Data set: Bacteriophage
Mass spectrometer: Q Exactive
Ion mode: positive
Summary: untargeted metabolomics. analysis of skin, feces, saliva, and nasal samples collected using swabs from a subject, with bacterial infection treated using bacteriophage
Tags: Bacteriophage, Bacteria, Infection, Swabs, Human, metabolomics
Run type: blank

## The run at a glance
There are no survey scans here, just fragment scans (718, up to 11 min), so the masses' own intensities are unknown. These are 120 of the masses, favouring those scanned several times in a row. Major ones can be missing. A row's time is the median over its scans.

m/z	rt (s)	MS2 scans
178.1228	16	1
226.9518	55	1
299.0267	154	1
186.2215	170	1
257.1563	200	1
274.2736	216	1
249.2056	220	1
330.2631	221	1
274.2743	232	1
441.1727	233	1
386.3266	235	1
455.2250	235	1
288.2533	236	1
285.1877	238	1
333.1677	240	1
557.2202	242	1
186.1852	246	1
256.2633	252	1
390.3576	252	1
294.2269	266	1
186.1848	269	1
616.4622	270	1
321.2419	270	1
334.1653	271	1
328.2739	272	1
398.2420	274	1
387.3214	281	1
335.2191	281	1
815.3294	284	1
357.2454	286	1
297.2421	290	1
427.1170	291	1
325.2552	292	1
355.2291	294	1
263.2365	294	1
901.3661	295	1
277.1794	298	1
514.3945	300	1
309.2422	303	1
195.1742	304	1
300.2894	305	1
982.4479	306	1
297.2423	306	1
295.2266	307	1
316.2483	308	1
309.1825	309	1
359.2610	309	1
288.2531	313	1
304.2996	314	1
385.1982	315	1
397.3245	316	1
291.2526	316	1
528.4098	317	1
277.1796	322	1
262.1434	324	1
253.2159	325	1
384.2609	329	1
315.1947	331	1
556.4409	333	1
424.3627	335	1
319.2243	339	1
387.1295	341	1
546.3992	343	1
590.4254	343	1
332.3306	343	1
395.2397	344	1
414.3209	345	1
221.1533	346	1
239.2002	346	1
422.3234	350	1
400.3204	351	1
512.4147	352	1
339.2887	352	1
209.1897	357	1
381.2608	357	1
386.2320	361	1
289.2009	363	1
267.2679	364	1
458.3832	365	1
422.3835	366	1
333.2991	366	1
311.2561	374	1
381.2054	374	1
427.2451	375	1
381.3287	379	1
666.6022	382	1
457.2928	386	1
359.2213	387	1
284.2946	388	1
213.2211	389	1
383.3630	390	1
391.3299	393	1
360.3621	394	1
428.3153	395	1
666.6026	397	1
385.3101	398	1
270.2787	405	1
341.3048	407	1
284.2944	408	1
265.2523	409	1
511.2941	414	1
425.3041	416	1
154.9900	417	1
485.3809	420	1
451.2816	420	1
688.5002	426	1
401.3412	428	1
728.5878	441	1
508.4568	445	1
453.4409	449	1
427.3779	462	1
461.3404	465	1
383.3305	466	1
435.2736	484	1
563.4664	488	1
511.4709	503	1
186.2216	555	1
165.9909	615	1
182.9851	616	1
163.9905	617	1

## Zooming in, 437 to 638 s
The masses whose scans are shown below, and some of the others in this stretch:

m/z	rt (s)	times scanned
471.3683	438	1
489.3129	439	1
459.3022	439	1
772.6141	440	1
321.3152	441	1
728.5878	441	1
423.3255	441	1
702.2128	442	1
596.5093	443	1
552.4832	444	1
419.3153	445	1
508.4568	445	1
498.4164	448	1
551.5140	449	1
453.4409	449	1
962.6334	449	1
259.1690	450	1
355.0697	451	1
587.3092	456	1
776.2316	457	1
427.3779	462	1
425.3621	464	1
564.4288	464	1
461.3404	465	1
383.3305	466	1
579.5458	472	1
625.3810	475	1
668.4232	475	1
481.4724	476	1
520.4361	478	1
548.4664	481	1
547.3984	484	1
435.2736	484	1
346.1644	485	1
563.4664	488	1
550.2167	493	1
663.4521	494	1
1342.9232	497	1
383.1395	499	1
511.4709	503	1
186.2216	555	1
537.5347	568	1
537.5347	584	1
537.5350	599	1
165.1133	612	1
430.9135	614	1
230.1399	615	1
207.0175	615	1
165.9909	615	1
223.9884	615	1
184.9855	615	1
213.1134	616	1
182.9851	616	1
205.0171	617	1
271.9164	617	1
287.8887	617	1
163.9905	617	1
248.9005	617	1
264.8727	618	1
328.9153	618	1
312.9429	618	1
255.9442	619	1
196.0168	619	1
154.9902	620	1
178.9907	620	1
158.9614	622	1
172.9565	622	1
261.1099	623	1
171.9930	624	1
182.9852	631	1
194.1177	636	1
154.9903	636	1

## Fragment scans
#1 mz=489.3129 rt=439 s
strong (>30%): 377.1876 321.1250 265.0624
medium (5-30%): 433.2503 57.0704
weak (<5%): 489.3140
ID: C29H46O4P+; most likely C29H45O4P as [M+H]+. No structure assigned. Likely class: Organic phosphoric acids and derivatives.
Peaks:
489.3140: C29H46O4P+ (precursor)
433.2503: C25H38O4P+ (C4H8 lost)
377.1876: C21H30O4P+
321.1250: C17H22O4P+
265.0624: C13H14O4P+
57.0704: C4H9+

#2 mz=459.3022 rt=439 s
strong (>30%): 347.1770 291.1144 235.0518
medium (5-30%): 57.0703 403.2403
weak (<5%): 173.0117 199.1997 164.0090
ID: C28H44O3P+; most likely C28H43O3P as [M+H]+. No structure assigned.
Candidates for C28H43O3P [M+H]+, with the chance of each:
bis(2,4-ditert-butylphenyl) hydrogen phosphite, CC(C)(C)c1ccc(OP(O)Oc2ccc(C(C)(C)C)cc2C(C)(C)C)c(C(C)(C)C)c1 49%
bis(3,5-ditert-butylphenyl) hydrogen phosphite, CC(C)(C)c1cc(OP(O)Oc2cc(C(C)(C)C)cc(C(C)(C)C)c2)cc(C(C)(C)C)c1 3%
bis(3,4-ditert-butylphenyl) hydrogen phosphite, CC(C)(C)c1ccc(OP(O)Oc2ccc(C(C)(C)C)c(C(C)(C)C)c2)cc1C(C)(C)C 3%
not listed 45%
Peaks:
403.2403: C24H36O3P+ (C4H8 lost)
347.1770: C20H28O3P+
291.1144: C16H20O3P+
235.0518: C12H12O3P+
57.0703: C4H9+

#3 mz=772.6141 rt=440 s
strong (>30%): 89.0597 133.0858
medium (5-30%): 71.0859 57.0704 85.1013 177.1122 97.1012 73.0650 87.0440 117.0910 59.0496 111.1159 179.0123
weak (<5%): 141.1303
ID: Tentatively CCCCCCCCCCCCCCCCCCOCCOCCOCCOCCOCCOCCOCCOCCOCCOCCOCCO or a related isomer (C40H82O12, [M+NH4]+).
Peaks:
177.1122: C8H17O4+
133.0858: C6H13O3+
117.0910: C6H13O2+
111.1159: C8H15+
97.1012: C7H13+
89.0597: C4H9O2+
87.0440: C4H7O2+
85.1013: C6H13+
73.0650: C4H9O+
71.0859: C5H11+
59.0496: C3H7O+
57.0704: C4H9+

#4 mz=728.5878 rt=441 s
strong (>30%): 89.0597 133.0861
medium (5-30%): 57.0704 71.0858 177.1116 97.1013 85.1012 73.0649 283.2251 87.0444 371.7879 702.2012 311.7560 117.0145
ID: Tentatively CCCCCCCCCCCCCCCCCCOCCOCCOCCOCCOCCOCCOCCOCCOCCOCCO or a related isomer (C38H78O11, [M+NH4]+).
Peaks:
97.1013: C7H13+
87.0444: C4H7O2+
85.1012: C6H13+
73.0649: C4H9O+
71.0858: C5H11+
57.0704: C4H9+

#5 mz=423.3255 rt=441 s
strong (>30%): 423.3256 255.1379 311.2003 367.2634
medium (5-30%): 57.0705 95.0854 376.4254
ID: Composition C29H43O2+; not identified further.
Peaks:
423.3256: C29H43O2+ (precursor)
367.2634: C25H35O2+ (C4H8 lost)
311.2003: C21H27O2+
255.1379: C17H19O2+
95.0854: C7H11+
57.0705: C4H9+

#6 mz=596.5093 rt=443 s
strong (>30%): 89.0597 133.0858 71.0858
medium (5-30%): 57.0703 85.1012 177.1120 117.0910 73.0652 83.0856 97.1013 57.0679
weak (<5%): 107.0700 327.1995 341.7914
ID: C32H70NO8+; most likely C32H66O8 as [M+NH4]+. No structure assigned.
Candidates for C32H66O8 [M+NH4]+, with the chance of each:
CCCCCCCCCCCCCCCCCCOCCOCCOCCOCCOCCOCCOCCO 51%
not listed 49%
Peaks:
117.0910: C6H13O2+
107.0700: C4H11O3+
97.1013: C7H13+
85.1012: C6H13+
83.0856: C6H11+
73.0652: C4H9O+
71.0858: C5H11+
57.0703: C4H9+

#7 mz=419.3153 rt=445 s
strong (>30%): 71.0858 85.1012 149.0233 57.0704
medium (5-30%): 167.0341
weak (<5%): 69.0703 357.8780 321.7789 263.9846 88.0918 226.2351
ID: Formula only (level 4): C26H42O4, [M+H]+.
Peaks:
167.0341: C8H7O4+
149.0233: C8H5O3+
85.1012: C6H13+
71.0858: C5H11+
57.0704: C4H9+

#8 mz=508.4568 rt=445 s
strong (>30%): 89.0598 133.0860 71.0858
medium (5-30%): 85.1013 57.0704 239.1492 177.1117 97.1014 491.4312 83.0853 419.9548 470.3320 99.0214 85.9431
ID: C28H62NO6+; most likely C28H58O6 as [M+NH4]+. No structure assigned. Likely class: Organooxygen compounds.
Candidates for C28H58O6 [M+NH4]+, with the chance of each:
2-[2-[2-[2-(2-octadecoxyethoxy)ethoxy]ethoxy]ethoxy]ethanol, CCCCCCCCCCCCCCCCCCOCCOCCOCCOCCOCCO 49%
not listed 51%
Peaks:
491.4312: C28H59O6+ (NH3 lost)
239.1492: C10H23O6+
97.1014: C7H13+
85.1013: C6H13+
83.0853: C6H11+
71.0858: C5H11+
57.0704: C4H9+

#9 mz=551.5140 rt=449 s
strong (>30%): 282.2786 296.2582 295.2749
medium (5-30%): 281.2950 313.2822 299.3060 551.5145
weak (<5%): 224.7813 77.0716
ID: Tentative composition C34H67N2O3+.
Peaks:
551.5145: C34H67N2O3+ (precursor)
299.3060: C18H39N2O+
296.2582: C18H34NO2+
295.2749: C18H35N2O+
282.2786: C18H36NO+
281.2950: C18H37N2+

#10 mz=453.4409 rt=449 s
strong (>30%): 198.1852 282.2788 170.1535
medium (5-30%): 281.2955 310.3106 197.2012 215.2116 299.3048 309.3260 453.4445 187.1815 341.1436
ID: C28H57N2O2+; most likely C28H56N2O2 as [M+H]+. No structure assigned.
Candidates for C28H56N2O2 [M+H]+, with the chance of each:
CCCCCCCCCCCCCCCC(=O)NCCNC(=O)CCCCCCCCC (in silico) 21%
not listed 79%
Peaks:
453.4445: C28H57N2O2+ (precursor)
310.3106: C20H40NO+
309.3260: C20H41N2+
299.3048: C18H39N2O+
282.2788: C18H36NO+
281.2955: C18H37N2+
215.2116: C12H27N2O+
198.1852: C12H24NO+
197.2012: C12H25N2+
170.1535: C10H20NO+

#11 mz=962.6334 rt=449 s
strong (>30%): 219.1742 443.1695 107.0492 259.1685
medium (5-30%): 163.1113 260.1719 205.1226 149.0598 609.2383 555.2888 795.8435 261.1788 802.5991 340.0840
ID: Tentatively CC(C)(C)c1cc(CCC(=O)OCC(COC=O)(COC(=O)CCc2cc(C(C)(C)C)c(O)c(C(C)(C)C)c2)COC(=O)CCc2cc(C(C)(C)C)c(O)c(C(C)(C)C)c2)cc(C(C)(C)C)c1O (C57H84O11, [M+NH4]+).
Candidates for C57H84O11 [M+NH4]+, with the chance of each:
CC(C)(C)c1cc(CCC(=O)OCC(COC=O)(COC(=O)CCc2cc(C(C)(C)C)c(O)c(C(C)(C)C)c2)COC(=O)CCc2cc(C(C)(C)C)c(O)c(C(C)(C)C)c2)cc(C(C)(C)C)c1O 56%
not listed 44%
Peaks:
802.5991: C51H80NO6+
443.1695: C24H27O8+
259.1685: C17H23O2+
219.1742: C15H23O+
205.1226: C13H17O2+
163.1113: C11H15O+
149.0598: C9H9O2+
107.0492: C7H7O+

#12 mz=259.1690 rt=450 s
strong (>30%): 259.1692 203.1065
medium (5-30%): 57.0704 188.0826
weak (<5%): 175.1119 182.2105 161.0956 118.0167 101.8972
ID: Composition C17H23O2+; not identified further.
Peaks:
259.1692: C17H23O2+ (precursor)
203.1065: C13H15O2+ (C4H8 lost)
188.0826: C12H12O2+•
175.1119: C12H15O+ (C5H8O lost)
57.0704: C4H9+

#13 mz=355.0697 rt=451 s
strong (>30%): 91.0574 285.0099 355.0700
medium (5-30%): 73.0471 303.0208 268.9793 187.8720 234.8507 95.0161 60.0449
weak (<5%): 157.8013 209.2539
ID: Reads as siloxane background ion.

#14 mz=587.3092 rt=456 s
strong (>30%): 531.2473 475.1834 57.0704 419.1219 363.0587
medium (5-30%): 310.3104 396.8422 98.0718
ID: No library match. No formula scored well. Losses from the precursor: C4H8 to 531.2473. By mass alone: 57.0704 C4H9+.

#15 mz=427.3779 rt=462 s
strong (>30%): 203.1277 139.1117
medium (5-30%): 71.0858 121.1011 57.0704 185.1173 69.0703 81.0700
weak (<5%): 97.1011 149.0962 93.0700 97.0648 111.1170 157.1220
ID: C26H51O4+; most likely C26H50O4 as [M+H]+. No structure assigned. Likely class: Fatty Acyls.
Candidates for C26H50O4 [M+H]+, with the chance of each:
bis (2ethylhexyl) sebacate, CCCCC(CC)COC(=O)CCCCCCCCC(=O)OCC(CC)CCCC 11%
Dioctyl sebacate, CCCCCCCCOC(=O)CCCCCCCCC(=O)OCCCCCCCC 8%
not listed 81%
Peaks:
203.1277: C10H19O4+
185.1173: C10H17O3+
149.0962: C10H13O+
139.1117: C9H15O+
121.1011: C9H13+
97.1011: C7H13+
93.0700: C7H9+
81.0700: C6H9+
71.0858: C5H11+
69.0703: C5H9+
57.0704: C4H9+

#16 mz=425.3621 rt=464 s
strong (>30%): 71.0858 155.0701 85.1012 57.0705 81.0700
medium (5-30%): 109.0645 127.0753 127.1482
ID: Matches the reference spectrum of DINCH. Formula C26H48O4, ion [M+H]+, structure C1CCC(C(=O)OCCCCCCC(C)C)C(C(=O)OCCCCCCC(C)C)C1.
Peaks:
155.0701: C8H11O3+
127.1482: C9H19+ (*CCCCCCC(C)C)
127.0753: C7H11O2+
109.0645: C7H9O+
85.1012: C6H13+ (*CCCC(C)C)
81.0700: C6H9+
71.0858: C5H11+ (*CCC(C)C)
57.0705: C4H9+ (*CC(C)C)

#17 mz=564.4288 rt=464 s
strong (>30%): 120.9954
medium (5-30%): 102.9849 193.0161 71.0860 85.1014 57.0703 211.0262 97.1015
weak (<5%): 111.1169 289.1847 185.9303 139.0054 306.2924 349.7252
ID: C30H62NO6S+; most likely C30H58O6S as [M+NH4]+. No structure assigned.
Candidates for C30H58O6S [M+NH4]+, with the chance of each:
Propanoic acid, 3,3'-sulfonylbis-, didodecyl ester, CCCCCCCCCCCCOC(=O)CCS(=O)(=O)CCC(=O)OCCCCCCCCCCCC 46%
not listed 54%
Peaks:
193.0161: C6H9O5S+
120.9954: C3H5O3S+
111.1169: C8H15+
102.9849: C3H3O2S+
97.1015: C7H13+
85.1014: C6H13+
71.0860: C5H11+
57.0703: C4H9+

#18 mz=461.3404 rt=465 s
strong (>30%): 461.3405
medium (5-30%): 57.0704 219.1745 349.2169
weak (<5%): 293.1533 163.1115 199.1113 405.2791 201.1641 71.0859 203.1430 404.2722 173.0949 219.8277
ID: Tentative composition C32H45O2+.
Candidates for C32H44O2 [M+H]+, with the chance of each:
CC(C)(C)C1=CC(=CC=CC=C2C=C(C(C)(C)C)C(=O)C(C(C)(C)C)=C2)C=C(C(C)(C)C)C1=O 37%
not listed 63%
Peaks:
461.3405: C32H45O2+ (precursor)
405.2791: C28H37O2+ (C4H8 lost)
404.2722: C28H36O2+•
349.2169: C24H29O2+
293.1533: C20H21O2+
219.1745: C15H23O+
203.1430: C14H19O+
201.1641: C15H21+
199.1113: C14H15O+
163.1115: C11H15O+
71.0859: C5H11+
57.0704: C4H9+

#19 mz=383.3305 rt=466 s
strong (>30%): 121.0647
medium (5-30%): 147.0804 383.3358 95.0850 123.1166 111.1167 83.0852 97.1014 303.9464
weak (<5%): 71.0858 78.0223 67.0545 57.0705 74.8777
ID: Tentative composition C27H43O+. A better scan would help confirm this.
Peaks:
147.0804: C10H11O+
123.1166: C9H15+
121.0647: C8H9O+
111.1167: C8H15+
97.1014: C7H13+
95.0850: C7H11+
83.0852: C6H11+
71.0858: C5H11+
67.0545: C5H7+
57.0705: C4H9+

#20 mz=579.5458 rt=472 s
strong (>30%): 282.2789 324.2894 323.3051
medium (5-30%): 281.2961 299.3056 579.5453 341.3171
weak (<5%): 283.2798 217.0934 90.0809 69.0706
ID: C36H71N2O3+; most likely C36H70N2O3 as [M+H]+. No structure assigned. Likely class: Fatty Acyls.
Candidates for C36H70N2O3 [M+H]+, with the chance of each:
CCCCCCCCCCCCCCCC(=O)NCCN(C(C)=O)C(=O)CCCCCCCCCCCCCCC (in silico) 22%
not listed 78%
Peaks:
579.5453: C36H71N2O3+ (precursor)
341.3171: C20H41N2O2+
324.2894: C20H38NO2+
323.3051: C20H39N2O+
299.3056: C18H39N2O+
282.2789: C18H36NO+

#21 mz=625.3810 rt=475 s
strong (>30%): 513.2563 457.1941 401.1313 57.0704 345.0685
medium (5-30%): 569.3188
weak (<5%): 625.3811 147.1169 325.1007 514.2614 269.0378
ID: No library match. No formula scored well. Losses from the precursor: C4H8 to 569.3188. By mass alone: 57.0704 C4H9+.

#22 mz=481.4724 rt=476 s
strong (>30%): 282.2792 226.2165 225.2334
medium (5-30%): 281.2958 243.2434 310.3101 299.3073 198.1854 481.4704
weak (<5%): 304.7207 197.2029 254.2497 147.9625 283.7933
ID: C30H61N2O2+; most likely C30H60N2O2 as [M+H]+. No structure assigned.
Candidates for C30H60N2O2 [M+H]+, with the chance of each:
CCCCCCCCCCCCCCCC(=O)NCCNC(=O)CCCCCCCCCCC (in silico) 18%
not listed 82%
Peaks:
481.4704: C30H61N2O2+ (precursor)
310.3101: C20H40NO+
282.2792: C18H36NO+
281.2958: C18H37N2+
243.2434: C14H31N2O+
226.2165: C14H28NO+
225.2334: C14H29N2+
198.1854: C12H24NO+

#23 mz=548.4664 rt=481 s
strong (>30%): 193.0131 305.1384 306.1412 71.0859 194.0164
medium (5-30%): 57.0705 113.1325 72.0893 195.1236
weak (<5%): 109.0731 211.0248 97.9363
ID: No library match. No formula scored well. By mass alone: 113.1325 C8H17+, 71.0859 C5H11+.

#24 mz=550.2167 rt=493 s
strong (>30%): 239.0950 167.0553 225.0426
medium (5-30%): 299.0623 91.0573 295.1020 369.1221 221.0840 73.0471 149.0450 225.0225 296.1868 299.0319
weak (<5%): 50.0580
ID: Reads as siloxane background ion.

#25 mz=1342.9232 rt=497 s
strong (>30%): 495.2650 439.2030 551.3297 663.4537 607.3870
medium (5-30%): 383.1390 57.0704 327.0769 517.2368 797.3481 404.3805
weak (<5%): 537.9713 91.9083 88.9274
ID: Tentatively Tris(2,4-di-tert-butylphenyl)phosphate, CC(C)(C)c1ccc(OP(=O)(Oc2ccc(C(C)(C)C)cc2C(C)(C)C)Oc2ccc(C(C)(C)C)cc2C(C)(C)C)c(C(C)(C)C)c1 (C42H63O4P, [2M+NH4]+). Likely class: Organic phosphoric acids and derivatives. Another ion of the same compound would help confirm this.
Peaks:
517.2368: C35H33O4+
439.2030: C26H32O4P+
383.1390: C15H29O7P2+
327.0769: C18H16O4P+
57.0704: C4H9+

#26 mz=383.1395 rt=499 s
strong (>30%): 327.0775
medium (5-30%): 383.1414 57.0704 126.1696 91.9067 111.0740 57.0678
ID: Tentative composition C22H24O4P+.
Peaks:
383.1414: C22H24O4P+ (precursor)
327.0775: C18H16O4P+ (C4H8 lost)
57.0704: C4H9+

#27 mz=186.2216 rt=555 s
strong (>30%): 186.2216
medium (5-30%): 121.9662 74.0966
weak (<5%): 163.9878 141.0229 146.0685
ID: Composition C12H28N+; not identified further.

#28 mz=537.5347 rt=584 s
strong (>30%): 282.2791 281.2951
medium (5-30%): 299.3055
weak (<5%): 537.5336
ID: Likely N-[2-(hexadecanoylamino)ethyl]hexadecanamide, CCCCCCCCCCCCCCCC(=O)NCCNC(=O)CCCCCCCCCCCCCCC or a close isomer (C34H68N2O2, [M+H]+).
Peaks:
537.5336: C34H69N2O2+ (precursor)
299.3055: C18H39N2O+
282.2791: C18H36NO+
281.2951: C18H37N2+

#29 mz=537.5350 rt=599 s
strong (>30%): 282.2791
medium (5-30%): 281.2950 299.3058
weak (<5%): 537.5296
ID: Likely N-[2-(hexadecanoylamino)ethyl]hexadecanamide, CCCCCCCCCCCCCCCC(=O)NCCNC(=O)CCCCCCCCCCCCCCC or a close isomer (C34H68N2O2, [M+H]+). Likely class: Fatty Acyls.
Peaks:
537.5296: C34H69N2O2+ (precursor)
299.3058: C18H39N2O+
282.2791: C18H36NO+
281.2950: C18H37N2+

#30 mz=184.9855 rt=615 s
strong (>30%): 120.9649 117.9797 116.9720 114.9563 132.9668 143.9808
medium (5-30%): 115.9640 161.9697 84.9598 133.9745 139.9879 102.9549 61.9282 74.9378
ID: Reads as inorganic or metal-containing ion.

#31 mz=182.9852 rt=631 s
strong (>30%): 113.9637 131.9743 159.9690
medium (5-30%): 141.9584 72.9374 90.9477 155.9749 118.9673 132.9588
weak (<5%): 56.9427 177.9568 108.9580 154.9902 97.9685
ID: Reads as inorganic or metal-containing ion.

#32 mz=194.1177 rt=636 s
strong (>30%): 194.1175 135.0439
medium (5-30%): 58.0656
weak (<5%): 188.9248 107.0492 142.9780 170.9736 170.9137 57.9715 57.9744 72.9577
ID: Tentatively (4-carboxyphenyl)methyl-trimethylazanium, C[N+](C)(C)Cc1ccc(C(=O)O)cc1 or a related isomer (C11H16NO2, [M]+).
Candidates for C11H16NO2 [M]+, with the chance of each:
(4-carboxyphenyl)methyl-trimethylazanium, C[N+](C)(C)Cc1ccc(C(=O)O)cc1 35%
(3-carboxyphenyl)methyl-trimethylazanium, C[N+](C)(C)Cc1cccc(C(=O)O)c1 6%
not listed 59%
Peaks:
194.1175: C11H16NO2+ (precursor)
135.0439: C8H7O2+ (C3H9N lost)
107.0492: C7H7O+ (C4H9NO lost)
58.0656: C3H8N+

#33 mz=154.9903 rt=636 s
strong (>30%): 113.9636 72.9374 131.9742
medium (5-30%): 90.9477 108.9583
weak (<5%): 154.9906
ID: Reads as inorganic or metal-containing ion.

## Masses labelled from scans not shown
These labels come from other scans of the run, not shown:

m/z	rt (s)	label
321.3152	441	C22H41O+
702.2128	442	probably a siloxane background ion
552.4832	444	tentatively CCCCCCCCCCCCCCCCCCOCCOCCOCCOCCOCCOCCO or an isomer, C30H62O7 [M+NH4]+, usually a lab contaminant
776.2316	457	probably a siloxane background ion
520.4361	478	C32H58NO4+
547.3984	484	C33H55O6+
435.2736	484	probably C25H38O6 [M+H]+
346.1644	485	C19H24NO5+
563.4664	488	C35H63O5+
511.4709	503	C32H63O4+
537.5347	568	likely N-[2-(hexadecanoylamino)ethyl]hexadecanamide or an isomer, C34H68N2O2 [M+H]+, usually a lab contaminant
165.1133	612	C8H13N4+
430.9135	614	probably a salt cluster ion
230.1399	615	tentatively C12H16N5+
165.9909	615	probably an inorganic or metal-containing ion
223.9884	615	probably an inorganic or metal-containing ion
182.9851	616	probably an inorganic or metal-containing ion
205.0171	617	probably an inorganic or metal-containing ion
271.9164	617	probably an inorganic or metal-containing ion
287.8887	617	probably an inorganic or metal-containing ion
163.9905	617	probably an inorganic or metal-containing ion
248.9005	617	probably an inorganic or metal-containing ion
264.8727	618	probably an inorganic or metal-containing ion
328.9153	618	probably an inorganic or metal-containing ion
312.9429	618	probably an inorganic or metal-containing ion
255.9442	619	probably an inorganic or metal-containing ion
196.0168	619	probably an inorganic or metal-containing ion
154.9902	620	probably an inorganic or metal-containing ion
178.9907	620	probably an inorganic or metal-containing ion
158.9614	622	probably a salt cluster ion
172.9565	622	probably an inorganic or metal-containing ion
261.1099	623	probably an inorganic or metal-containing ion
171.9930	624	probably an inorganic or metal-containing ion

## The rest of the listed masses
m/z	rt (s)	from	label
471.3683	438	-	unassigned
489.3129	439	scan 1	probably C29H45O4P [M+H]+
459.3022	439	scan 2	probably C28H43O3P [M+H]+
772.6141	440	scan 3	tentatively CCCCCCCCCCCCCCCCCCOCCOCCOCCOCCOCCOCCOCCOCCOCCOCCOCCO or an isomer, C40H82O12 [M+NH4]+, usually a lab contaminant
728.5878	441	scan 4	tentatively CCCCCCCCCCCCCCCCCCOCCOCCOCCOCCOCCOCCOCCOCCOCCOCCO or an isomer, C38H78O11 [M+NH4]+, usually a lab contaminant
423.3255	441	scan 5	C29H43O2+
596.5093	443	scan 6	probably C32H66O8 [M+NH4]+
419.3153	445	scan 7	probably C26H42O4 [M+H]+
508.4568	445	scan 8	probably C28H58O6 [M+NH4]+
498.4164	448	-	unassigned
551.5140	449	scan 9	tentatively C34H67N2O3+
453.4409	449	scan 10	probably C28H56N2O2 [M+H]+
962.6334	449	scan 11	tentatively CC(C)(C)c1cc(CCC(=O)OCC(COC=O)(COC(=O)CCc2cc(C(C)(C)C)c(O)c(C(C)(C)C)c2)COC(=O)CCc2cc(C(C)(C)C)c(O)c(C(C)(C)C)c2)cc(C(C)(C)C)c1O, C57H84O11 [M+NH4]+, usually a lab contaminant
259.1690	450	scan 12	C17H23O2+
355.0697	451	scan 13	probably a siloxane background ion
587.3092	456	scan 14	unassigned
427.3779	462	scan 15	probably C26H50O4 [M+H]+
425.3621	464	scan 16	putatively DINCH, C26H48O4 [M+H]+, usually a lab contaminant
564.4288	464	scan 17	probably C30H58O6S [M+NH4]+
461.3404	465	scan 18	tentatively C32H45O2+
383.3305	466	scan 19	tentatively C27H43O+
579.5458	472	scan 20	probably C36H70N2O3 [M+H]+
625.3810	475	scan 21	unassigned
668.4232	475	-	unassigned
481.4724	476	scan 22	probably C30H60N2O2 [M+H]+
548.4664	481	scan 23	unassigned
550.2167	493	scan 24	probably a siloxane background ion
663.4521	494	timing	probably [M+H]+ of the molecule that gives 1342.9232 (tentatively Tris(2,4-di-tert-butylphenyl)phosphate), usually a lab contaminant
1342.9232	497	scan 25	tentatively Tris(2,4-di-tert-butylphenyl)phosphate, C42H63O4P [2M+NH4]+, usually a lab contaminant
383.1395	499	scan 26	tentatively C22H24O4P+
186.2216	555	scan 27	probably C12H28N+
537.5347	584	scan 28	likely N-[2-(hexadecanoylamino)ethyl]hexadecanamide or an isomer, C34H68N2O2 [M+H]+, usually a lab contaminant
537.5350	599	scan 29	likely N-[2-(hexadecanoylamino)ethyl]hexadecanamide or an isomer, C34H68N2O2 [M+H]+, usually a lab contaminant
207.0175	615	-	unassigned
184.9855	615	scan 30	probably an inorganic or metal-containing ion
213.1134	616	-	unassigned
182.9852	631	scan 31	probably an inorganic or metal-containing ion
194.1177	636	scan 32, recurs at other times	tentatively (4-carboxyphenyl)methyl-trimethylazanium or an isomer, C11H16NO2 [M]+, usually a lab contaminant (perhaps background, or a peak's tail)
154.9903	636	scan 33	probably an inorganic or metal-containing ion

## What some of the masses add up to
- At 497 s, 2 masses probably come from one molecule, tentatively Tris(2,4-di-tert-butylphenyl)phosphate (C42H63O4P), usually a lab contaminant: 1342.9232 [2M+NH4]+ and 663.4521 [M+H]+.